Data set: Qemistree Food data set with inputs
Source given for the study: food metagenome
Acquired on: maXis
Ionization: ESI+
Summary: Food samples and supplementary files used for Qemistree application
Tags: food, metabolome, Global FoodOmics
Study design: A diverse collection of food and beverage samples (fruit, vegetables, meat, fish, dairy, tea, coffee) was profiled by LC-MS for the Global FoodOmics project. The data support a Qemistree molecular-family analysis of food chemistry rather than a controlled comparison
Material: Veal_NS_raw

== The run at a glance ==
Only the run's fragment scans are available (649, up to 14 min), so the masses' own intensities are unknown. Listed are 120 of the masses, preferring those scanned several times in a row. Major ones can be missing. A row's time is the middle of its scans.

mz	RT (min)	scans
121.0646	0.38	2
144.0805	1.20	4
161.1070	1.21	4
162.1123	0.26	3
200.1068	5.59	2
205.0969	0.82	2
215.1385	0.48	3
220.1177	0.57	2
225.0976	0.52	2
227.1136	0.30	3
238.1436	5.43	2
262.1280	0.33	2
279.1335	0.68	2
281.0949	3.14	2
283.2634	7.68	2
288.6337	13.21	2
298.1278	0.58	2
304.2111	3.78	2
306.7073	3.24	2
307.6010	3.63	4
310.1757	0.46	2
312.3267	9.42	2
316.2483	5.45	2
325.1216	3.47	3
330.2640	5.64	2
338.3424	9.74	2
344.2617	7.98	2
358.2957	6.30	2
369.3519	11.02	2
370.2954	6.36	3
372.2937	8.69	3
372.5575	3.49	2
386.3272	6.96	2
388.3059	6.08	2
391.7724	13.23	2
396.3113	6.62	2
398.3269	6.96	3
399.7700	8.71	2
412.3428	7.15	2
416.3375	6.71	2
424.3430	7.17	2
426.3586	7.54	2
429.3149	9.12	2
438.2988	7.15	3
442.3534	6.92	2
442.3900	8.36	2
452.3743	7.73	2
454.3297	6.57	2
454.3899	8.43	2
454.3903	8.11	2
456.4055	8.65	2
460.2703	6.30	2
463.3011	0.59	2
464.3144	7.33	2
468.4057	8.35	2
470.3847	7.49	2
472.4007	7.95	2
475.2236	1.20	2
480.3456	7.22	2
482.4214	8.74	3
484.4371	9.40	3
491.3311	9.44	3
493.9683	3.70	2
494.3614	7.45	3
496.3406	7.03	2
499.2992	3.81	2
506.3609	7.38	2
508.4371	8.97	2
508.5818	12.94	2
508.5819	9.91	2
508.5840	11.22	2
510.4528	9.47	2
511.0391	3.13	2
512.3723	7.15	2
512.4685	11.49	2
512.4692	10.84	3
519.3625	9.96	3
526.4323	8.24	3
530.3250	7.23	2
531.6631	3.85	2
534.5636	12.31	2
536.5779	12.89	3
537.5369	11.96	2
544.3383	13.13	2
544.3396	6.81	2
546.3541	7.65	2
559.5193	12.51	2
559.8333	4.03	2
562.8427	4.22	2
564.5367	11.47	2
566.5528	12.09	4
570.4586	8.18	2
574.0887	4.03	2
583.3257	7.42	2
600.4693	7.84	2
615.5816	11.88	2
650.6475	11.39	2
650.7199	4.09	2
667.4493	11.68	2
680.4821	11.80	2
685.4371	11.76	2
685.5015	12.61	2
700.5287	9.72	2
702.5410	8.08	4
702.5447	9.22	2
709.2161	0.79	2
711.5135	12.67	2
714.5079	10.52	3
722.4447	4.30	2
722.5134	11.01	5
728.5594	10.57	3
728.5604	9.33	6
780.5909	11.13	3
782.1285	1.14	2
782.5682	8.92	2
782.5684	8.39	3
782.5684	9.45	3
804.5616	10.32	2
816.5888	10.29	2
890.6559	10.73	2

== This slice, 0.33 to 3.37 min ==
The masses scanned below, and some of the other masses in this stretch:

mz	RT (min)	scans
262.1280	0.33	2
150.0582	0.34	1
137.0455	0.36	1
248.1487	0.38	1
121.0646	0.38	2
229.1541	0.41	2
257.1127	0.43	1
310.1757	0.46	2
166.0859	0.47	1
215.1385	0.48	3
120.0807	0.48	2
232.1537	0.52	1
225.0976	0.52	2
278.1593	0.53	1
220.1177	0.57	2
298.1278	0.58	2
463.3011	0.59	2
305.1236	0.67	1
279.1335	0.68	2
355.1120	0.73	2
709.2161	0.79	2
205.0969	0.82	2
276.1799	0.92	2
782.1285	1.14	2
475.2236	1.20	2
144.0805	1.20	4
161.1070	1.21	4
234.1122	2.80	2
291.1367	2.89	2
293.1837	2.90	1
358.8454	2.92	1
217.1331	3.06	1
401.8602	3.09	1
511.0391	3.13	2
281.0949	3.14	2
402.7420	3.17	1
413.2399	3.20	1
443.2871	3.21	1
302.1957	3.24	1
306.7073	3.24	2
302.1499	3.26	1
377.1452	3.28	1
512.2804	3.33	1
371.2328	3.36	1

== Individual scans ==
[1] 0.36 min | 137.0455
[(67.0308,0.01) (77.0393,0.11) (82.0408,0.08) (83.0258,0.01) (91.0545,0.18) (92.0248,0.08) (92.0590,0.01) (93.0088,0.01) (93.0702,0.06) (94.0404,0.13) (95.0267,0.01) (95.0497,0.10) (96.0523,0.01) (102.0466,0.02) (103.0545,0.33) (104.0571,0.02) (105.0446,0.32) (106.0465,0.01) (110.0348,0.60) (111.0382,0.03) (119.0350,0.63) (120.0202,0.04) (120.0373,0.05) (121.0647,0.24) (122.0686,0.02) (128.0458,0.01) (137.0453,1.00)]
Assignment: [M+H]+ of C5H4N4O, probably Hypoxanthine, Oc1ncnc2nc[nH]c12. (p = 0.82).
Possible structures for C5H4N4O [M+H]+ (probability): Hypoxanthine, Oc1ncnc2nc[nH]c12 0.82 | Allopurinol, Oc1ncnc2n[nH]cc12 0.05 | something else 0.13
Fragment ions: 137.0453 = C5H5N4O+ (precursor) | 119.0350 = C5H3N4+ loss of H2O | 110.0348 = C4H4N3O+ loss of HCN | 94.0404 = C4H4N3+ loss of HNCO | 92.0248 = C4H2N3+ loss of CH3NO | 82.0408 = C3H4N3+ loss of C2HNO

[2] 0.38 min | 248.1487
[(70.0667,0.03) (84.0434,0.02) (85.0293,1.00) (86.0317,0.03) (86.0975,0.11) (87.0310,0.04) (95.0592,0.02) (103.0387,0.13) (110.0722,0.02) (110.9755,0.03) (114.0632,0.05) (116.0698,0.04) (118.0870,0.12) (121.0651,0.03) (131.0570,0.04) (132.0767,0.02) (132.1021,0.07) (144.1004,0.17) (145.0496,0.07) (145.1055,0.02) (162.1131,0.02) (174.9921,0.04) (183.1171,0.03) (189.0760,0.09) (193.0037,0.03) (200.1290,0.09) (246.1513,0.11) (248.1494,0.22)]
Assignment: A weak lead: CAR 4:0;O, C11H21NO5, [M+H]+. (p = 0.53).
Fragment ions: 248.1494 = C11H22NO5+ (precursor) | 200.1290 = C10H18NO3+ loss of CH4O2 | 189.0760 = C8H13O5+ loss of C3H9N | 145.0496 = C6H9O4+ | 132.1021 = C6H14NO2+ | 118.0870 = C5H12NO2+ | 103.0387 = C4H7O3+ | 85.0293 = C4H5O2+

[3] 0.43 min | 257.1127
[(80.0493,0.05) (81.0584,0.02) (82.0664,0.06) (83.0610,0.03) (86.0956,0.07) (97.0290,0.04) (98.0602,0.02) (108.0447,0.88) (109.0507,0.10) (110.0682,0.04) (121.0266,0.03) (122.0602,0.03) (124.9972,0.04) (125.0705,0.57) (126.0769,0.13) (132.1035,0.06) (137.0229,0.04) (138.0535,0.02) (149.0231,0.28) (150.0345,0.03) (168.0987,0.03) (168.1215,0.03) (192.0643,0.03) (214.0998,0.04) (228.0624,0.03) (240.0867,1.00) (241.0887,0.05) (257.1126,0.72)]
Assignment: [M+H]+ of C11H16N2O5; best candidate, uncertain: 1-(beta-Ribofuranosyl)-1,4-dihydronicotinamide, NC(=O)C1=CN(C2OC(CO)C(O)C2O)C=CC1. (p = 0.56).
Possible structures for C11H16N2O5 [M+H]+ (probability): 1-(beta-Ribofuranosyl)-1,4-dihydronicotinamide, NC(=O)C1=CN(C2OC(CO)C(O)C2O)C=CC1 0.56 | NC(=O)C1=CN(C2(O)COC(CO)C2O)C=CC1 0.03 | something else 0.41
Fragment ions: 257.1126 = C11H17N2O5+ (precursor) | 240.0867 = C11H14NO5+ loss of NH3 | 149.0231 = C8H5O3+ | 125.0705 = C6H9N2O+ | 108.0447 = C6H6NO+ | 86.0956 = C5H12N+ | 80.0493 = C5H6N+

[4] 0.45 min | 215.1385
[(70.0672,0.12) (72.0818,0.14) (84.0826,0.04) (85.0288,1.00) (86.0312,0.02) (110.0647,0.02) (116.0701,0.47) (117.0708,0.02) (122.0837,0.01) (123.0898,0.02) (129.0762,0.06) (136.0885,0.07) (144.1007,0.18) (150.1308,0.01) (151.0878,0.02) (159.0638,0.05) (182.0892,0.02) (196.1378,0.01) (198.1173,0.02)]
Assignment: Likely formula C10H18N2O3 ([M+H]+, ion C10H19N2O3+). (p = 0.83). Likely class: Carboxylic acids and derivatives.
Fragment ions: 116.0701 = C5H10NO2+ loss of C5H9NO | 85.0288 = C4H5O2+

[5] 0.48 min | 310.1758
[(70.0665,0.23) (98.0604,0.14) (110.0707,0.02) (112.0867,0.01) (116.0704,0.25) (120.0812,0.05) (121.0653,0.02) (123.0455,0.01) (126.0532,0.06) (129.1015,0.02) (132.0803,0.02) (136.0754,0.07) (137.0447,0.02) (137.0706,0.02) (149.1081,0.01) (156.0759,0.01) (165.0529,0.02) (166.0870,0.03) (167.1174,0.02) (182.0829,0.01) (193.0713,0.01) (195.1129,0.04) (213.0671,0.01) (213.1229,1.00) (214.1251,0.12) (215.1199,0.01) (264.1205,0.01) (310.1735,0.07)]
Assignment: Likely Pro-Pro-Pro, O=C(O)C1CCCN1C(=O)C1CCCN1C(=O)C1CCCN1 or a close isomer (C15H23N3O4, [M+H]+). (p = 0.75). Likely class: Polypeptides.
Fragment ions: 310.1735 = C15H24N3O4+ (precursor) | 213.1229 = C10H17N2O3+ loss of C5H7NO | 195.1129 = C10H15N2O2+ | 136.0754 = C8H10NO+ | 120.0812 = C8H10N+ | 116.0704 = C5H10NO2+ | 98.0604 = C5H8NO+

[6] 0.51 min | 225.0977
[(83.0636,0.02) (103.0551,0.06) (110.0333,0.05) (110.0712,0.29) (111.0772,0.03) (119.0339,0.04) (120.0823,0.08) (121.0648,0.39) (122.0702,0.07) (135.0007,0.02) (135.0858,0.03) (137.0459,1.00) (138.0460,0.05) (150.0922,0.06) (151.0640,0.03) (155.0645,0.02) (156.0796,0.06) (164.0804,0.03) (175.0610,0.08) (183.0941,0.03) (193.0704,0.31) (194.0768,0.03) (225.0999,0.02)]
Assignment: Precursor loses CH4O to 193.0704. Low-mass fragments fit 110.0712 C5H8N3+.

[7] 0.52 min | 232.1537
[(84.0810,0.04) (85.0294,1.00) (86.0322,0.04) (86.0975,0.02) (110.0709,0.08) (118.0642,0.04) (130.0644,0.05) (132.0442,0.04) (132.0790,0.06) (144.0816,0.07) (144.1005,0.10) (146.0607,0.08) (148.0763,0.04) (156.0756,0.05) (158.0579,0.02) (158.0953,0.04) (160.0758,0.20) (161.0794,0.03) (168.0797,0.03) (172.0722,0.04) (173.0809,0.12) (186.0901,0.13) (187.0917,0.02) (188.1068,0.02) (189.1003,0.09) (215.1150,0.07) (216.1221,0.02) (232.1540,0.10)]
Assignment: Best ion formula, uncertain: C11H22NO4+. (p = 0.58).
Fragment ions: 232.1540 = C11H22NO4+ (precursor) | 173.0809 = C8H13O4+ loss of C3H9N | 144.0816 = C10H10N+ | 130.0644 = C9H8N+ | 85.0294 = C4H5O2+ | 84.0810 = C5H10N+

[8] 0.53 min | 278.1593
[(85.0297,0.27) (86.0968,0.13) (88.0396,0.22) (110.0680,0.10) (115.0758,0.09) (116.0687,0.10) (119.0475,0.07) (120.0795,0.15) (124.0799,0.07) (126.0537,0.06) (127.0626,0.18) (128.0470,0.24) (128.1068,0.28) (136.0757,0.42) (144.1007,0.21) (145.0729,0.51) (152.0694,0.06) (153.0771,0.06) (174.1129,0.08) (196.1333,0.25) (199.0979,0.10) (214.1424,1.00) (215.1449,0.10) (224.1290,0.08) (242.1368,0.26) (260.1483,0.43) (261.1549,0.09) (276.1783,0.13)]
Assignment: Best ion formula, uncertain: C12H24NO6+. (p = 0.79).
Possible structures for C12H23NO6 [M+H]+ (probability): O=C(O)CCCCCN1CC(O)C(O)C(O)C1CO 0.34 | something else 0.66
Fragment ions: 260.1483 = C12H22NO5+ loss of H2O | 224.1290 = C12H18NO3+ loss of 3 H2O | 196.1333 = C11H18NO2+ | 174.1129 = C8H16NO3+ | 136.0757 = C8H10NO+ | 128.1068 = C7H14NO+ | 115.0758 = C6H11O2+ | 88.0396 = C3H6NO2+ | 86.0968 = C5H12N+

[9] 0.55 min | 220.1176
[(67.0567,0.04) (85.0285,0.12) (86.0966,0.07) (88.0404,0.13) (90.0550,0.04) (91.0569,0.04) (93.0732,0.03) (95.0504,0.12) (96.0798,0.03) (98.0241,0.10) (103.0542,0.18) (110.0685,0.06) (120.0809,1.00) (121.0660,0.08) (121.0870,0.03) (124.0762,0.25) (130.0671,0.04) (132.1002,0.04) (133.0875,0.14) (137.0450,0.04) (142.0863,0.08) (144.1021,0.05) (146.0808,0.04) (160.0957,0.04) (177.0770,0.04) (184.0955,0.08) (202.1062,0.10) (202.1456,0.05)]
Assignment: [M+H]+ of C9H17NO5, probably pantothenic acid, CC(C)(CO)C(O)C(=O)NCCC(=O)O. (p = 0.85).
Possible structures for C9H17NO5 [M+H]+ (probability): pantothenic acid, CC(C)(CO)C(O)C(=O)NCCC(=O)O 0.85 | something else 0.15
Fragment ions: 146.0808 = C6H12NO3+ from *NC(=O)C(O)C(C)(C)CO | 144.1021 = C7H14NO2+ loss of C2H4O3 | 142.0863 = C7H12NO2+ loss of C2H6O3 | 124.0762 = C7H10NO+ | 120.0809 = C8H10N+ | 103.0542 = C8H7+ | 98.0241 = C4H4NO2+ | 86.0966 = C5H12N+ | 85.0285 = C4H5O2+

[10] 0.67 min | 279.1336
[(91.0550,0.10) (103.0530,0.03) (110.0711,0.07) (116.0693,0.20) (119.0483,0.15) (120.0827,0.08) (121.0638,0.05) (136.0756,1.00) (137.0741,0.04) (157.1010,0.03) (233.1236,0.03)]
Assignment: Likely tyrosyl-proline, NC(Cc1ccc(O)cc1)C(=O)N1CCCC1C(=O)O or a close isomer (C14H18N2O4, [M+H]+). (p = 0.76). Likely class: Carboxylic acids and derivatives.
Fragment ions: 136.0756 = C8H10NO+ | 119.0483 = C8H7O+ | 91.0550 = C7H7+

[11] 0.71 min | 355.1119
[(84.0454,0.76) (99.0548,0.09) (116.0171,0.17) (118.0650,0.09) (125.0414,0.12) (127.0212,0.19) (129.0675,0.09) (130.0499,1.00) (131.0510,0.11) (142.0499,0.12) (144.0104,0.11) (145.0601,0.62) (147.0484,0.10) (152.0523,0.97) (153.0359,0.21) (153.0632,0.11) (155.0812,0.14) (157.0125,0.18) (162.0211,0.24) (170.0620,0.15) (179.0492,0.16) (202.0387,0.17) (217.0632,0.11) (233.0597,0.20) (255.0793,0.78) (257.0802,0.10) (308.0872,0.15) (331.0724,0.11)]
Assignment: Low-mass fragments fit 145.0601 C5H9N2O3+, 142.0499 C6H8NO3+, 130.0499 C5H8NO3+, 118.0650 C8H8N+, 99.0548 C4H7N2O+, 84.0454 C4H6NO+.

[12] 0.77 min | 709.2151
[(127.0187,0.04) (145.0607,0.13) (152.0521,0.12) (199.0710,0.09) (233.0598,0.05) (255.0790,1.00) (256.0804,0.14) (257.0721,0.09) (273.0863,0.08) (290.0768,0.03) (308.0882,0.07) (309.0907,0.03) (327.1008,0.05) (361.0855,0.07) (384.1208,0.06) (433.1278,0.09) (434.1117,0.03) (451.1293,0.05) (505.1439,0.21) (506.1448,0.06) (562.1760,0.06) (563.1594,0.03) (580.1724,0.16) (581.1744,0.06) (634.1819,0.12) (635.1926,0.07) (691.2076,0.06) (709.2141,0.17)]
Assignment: Precursor loses C2H5NO2 to 634.1819, C5H7NO3 to 580.1724. Low-mass fragments fit 145.0607 C5H9N2O3+.

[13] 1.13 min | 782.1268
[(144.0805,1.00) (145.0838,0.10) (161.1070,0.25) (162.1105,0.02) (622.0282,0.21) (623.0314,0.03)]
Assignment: Low-mass fragments fit 161.1070 C10H13N2+, 144.0805 C10H10N+.

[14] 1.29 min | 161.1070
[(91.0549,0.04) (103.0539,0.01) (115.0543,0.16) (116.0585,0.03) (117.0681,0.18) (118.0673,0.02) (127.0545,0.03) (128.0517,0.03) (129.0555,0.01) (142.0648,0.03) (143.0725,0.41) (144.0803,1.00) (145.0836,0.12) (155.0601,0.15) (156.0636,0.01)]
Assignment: [M+H]+ of C10H12N2, probably Tryptamine, NCCc1c[nH]c2ccccc12. (p = 0.83). Likely class: Indoles and derivatives.
Possible structures for C10H12N2 [M+H]+ (probability): Tryptamine, NCCc1c[nH]c2ccccc12 0.83 | something else 0.17
Fragment ions: 144.0803 = C10H10N+ loss of NH3 | 143.0725 = C10H9N+• | 115.0543 = C9H7+ loss of CH6N2

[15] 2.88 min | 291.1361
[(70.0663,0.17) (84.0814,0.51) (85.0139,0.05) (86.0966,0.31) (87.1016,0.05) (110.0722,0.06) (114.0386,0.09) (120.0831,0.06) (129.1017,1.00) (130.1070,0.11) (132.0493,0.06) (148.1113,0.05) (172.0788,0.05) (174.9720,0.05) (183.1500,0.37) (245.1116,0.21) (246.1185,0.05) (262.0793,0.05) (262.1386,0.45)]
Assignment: Low-mass fragments fit 86.0966 C5H12N+, 84.0814 C5H10N+.

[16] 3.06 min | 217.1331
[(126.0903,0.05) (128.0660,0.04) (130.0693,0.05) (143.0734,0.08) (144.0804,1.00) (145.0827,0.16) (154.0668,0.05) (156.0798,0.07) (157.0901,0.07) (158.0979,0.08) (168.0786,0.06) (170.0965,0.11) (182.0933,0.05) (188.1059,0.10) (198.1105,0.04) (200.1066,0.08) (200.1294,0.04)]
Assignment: Best ion formula, uncertain: C13H17N2O+. This spectrum alone may not be enough to confirm it. (p = 0.53).
Possible structures for C13H16N2O [M+H]+ (probability): C3:0 Tryptamine, CCC(=O)NCCc1c[nH]c2ccccc12 0.09 | 1-[2-(1H-indol-3-yl)ethylamino]propan-2-one, CC(=O)CNCCc1c[nH]c2ccccc12 0.05 | something else 0.86
Fragment ions: 200.1066 = C13H14NO+ loss of NH3 | 170.0965 = C12H12N+ loss of CH5NO | 144.0804 = C10H10N+ loss of C3H7NO

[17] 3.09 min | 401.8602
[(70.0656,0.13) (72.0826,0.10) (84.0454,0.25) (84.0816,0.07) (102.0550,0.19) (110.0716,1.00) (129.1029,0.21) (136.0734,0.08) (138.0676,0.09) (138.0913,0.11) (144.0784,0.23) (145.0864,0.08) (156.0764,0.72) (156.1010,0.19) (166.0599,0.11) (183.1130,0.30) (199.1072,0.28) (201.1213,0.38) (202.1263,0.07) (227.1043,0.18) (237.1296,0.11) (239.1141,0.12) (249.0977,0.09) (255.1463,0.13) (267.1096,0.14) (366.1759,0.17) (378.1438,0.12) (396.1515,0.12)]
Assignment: Low-mass fragments fit 156.0764 C6H10N3O2+, 145.0864 C7H13O3+, 129.1029 C6H13N2O+, 102.0550 C4H8NO2+, 84.0816 C5H10N+, 70.0656 C4H8N+.

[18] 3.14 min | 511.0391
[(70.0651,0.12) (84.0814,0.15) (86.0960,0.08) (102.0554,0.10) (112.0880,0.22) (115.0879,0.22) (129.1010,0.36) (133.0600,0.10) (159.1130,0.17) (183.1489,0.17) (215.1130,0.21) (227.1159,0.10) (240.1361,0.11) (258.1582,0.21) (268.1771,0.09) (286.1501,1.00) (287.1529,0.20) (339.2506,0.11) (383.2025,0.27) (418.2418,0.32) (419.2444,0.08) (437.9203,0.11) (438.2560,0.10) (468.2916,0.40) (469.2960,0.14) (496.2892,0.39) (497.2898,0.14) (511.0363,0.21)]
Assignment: Low-mass fragments fit 102.0554 C4H8NO2+, 86.0960 C5H12N+, 84.0814 C5H10N+, 70.0651 C4H8N+.

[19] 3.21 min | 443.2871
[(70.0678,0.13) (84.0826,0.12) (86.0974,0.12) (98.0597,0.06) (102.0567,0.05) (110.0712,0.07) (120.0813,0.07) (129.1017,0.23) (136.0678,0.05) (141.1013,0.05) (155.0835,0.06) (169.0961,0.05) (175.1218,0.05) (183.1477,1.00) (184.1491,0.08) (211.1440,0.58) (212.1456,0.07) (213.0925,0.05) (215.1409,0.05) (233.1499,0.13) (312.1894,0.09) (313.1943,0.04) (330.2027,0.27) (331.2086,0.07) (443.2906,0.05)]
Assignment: Low-mass fragments fit 120.0813 C8H10N+, 110.0712 C5H8N3+, 86.0974 C5H12N+.

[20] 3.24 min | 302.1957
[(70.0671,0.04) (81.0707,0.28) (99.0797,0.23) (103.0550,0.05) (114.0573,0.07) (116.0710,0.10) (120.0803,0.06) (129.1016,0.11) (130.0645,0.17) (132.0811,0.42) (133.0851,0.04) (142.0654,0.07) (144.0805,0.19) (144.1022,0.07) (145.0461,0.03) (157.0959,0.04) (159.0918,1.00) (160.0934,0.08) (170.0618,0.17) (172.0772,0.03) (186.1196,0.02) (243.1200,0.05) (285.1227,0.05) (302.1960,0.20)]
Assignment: Low-mass fragments fit 159.0918 C10H11N2+, 144.1022 C7H14NO2+, 142.0654 C10H8N+, 132.0811 C9H10N+, 116.0710 C5H10NO2+, 81.0707 C6H9+.

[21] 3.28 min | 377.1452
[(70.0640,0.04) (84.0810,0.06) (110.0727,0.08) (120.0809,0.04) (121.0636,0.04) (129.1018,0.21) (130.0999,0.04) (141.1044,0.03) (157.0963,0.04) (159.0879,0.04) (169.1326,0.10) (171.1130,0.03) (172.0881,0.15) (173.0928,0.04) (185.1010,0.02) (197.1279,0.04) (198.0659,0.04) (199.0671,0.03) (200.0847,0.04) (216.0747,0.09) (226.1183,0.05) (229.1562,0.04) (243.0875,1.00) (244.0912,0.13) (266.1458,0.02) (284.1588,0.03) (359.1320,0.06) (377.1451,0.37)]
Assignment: [M+H]+ of C17H20N4O6; best candidate, uncertain: Riboflavin, Cc1cc2nc3c(=O)[nH]c(=O)nc-3n(CC(O)C(O)C(O)CO)c2cc1C. (p = 0.68). Likely class: Pteridines and derivatives.
Possible structures for C17H20N4O6 [M+H]+ (probability): Riboflavin, Cc1cc2nc3c(=O)[nH]c(=O)nc-3n(CC(O)C(O)C(O)CO)c2cc1C 0.68 | Cc1cc2nc3[nH]c(=O)n(CC(O)C(O)C(O)CO)c(=O)c3nc2cc1C 0.10 | Cc1cc2nc(-c3nnco3)c(=O)n(CC(O)C(O)C(O)CO)c2cc1C 0.07 | Cc1cccc2c1nc1c(=O)n(C)c(=O)nc-1n2CC(O)C(O)C(O)CO 0.04 | something else 0.11
Fragment ions: 377.1451 = C17H21N4O6+ (precursor) | 226.1183 = C10H16N3O3+ | 159.0879 = C5H11N4O2+ | 129.1018 = C6H13N2O+ | 84.0810 = C5H10N+

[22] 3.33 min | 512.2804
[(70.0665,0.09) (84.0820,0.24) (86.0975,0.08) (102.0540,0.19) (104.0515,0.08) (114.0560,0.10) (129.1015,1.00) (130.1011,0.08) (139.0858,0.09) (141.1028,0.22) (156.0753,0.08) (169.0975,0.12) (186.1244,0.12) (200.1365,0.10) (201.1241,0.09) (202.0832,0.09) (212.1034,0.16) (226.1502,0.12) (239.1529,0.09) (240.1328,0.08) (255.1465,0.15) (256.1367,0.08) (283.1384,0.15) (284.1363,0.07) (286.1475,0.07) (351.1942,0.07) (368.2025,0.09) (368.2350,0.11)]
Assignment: Low-mass fragments fit 141.1028 C7H13N2O+, 114.0560 C5H8NO2+.

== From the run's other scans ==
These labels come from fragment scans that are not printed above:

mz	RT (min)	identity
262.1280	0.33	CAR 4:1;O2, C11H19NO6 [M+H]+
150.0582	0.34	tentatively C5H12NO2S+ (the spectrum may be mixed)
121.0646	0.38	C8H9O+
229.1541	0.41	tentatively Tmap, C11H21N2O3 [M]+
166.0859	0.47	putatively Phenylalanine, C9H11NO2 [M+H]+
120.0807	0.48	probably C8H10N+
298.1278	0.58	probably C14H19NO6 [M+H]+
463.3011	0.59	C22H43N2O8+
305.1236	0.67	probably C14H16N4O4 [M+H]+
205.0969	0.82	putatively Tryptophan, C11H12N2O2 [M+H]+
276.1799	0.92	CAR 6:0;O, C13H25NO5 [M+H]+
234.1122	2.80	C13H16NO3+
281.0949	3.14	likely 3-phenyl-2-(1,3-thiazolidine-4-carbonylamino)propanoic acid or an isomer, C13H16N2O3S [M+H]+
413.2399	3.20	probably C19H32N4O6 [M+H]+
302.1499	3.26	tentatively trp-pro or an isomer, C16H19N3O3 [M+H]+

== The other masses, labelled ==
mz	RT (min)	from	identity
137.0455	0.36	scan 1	likely Hypoxanthine, C5H4N4O [M+H]+
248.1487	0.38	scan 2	tentatively CAR 4:0;O, C11H21NO5 [M+H]+
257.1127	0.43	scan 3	tentatively 1-(beta-Ribofuranosyl)-1,4-dihydronicotinamide, C11H16N2O5 [M+H]+
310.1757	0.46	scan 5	likely Pro-Pro-Pro or an isomer, C15H23N3O4 [M+H]+
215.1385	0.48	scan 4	probably C10H18N2O3 [M+H]+
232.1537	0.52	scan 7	tentatively C11H22NO4+
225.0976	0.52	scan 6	unknown
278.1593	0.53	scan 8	tentatively C12H24NO6+
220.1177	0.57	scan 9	likely pantothenic acid, C9H17NO5 [M+H]+
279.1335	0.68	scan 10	likely tyrosyl-proline or an isomer, C14H18N2O4 [M+H]+
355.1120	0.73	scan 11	unknown
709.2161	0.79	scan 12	unknown
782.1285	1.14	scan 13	unknown
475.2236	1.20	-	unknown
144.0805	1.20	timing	probably [M+H-NH3]+ of the molecule that gives 161.1070 (likely Tryptamine)
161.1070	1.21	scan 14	likely Tryptamine, C10H12N2 [M+H]+
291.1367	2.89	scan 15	unknown
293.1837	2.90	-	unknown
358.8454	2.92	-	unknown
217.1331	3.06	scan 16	tentatively C13H17N2O+
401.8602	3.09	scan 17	unknown
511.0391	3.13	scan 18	unknown
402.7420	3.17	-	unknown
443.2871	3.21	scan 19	unknown
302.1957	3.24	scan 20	unknown
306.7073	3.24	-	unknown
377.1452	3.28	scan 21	tentatively Riboflavin, C17H20N4O6 [M+H]+
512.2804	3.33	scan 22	unknown
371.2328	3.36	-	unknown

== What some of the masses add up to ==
- At 1.21 min, 2 masses probably come from one molecule, likely Tryptamine (C10H12N2): 161.1070 [M+H]+ and 144.0805 [M+H-NH3]+.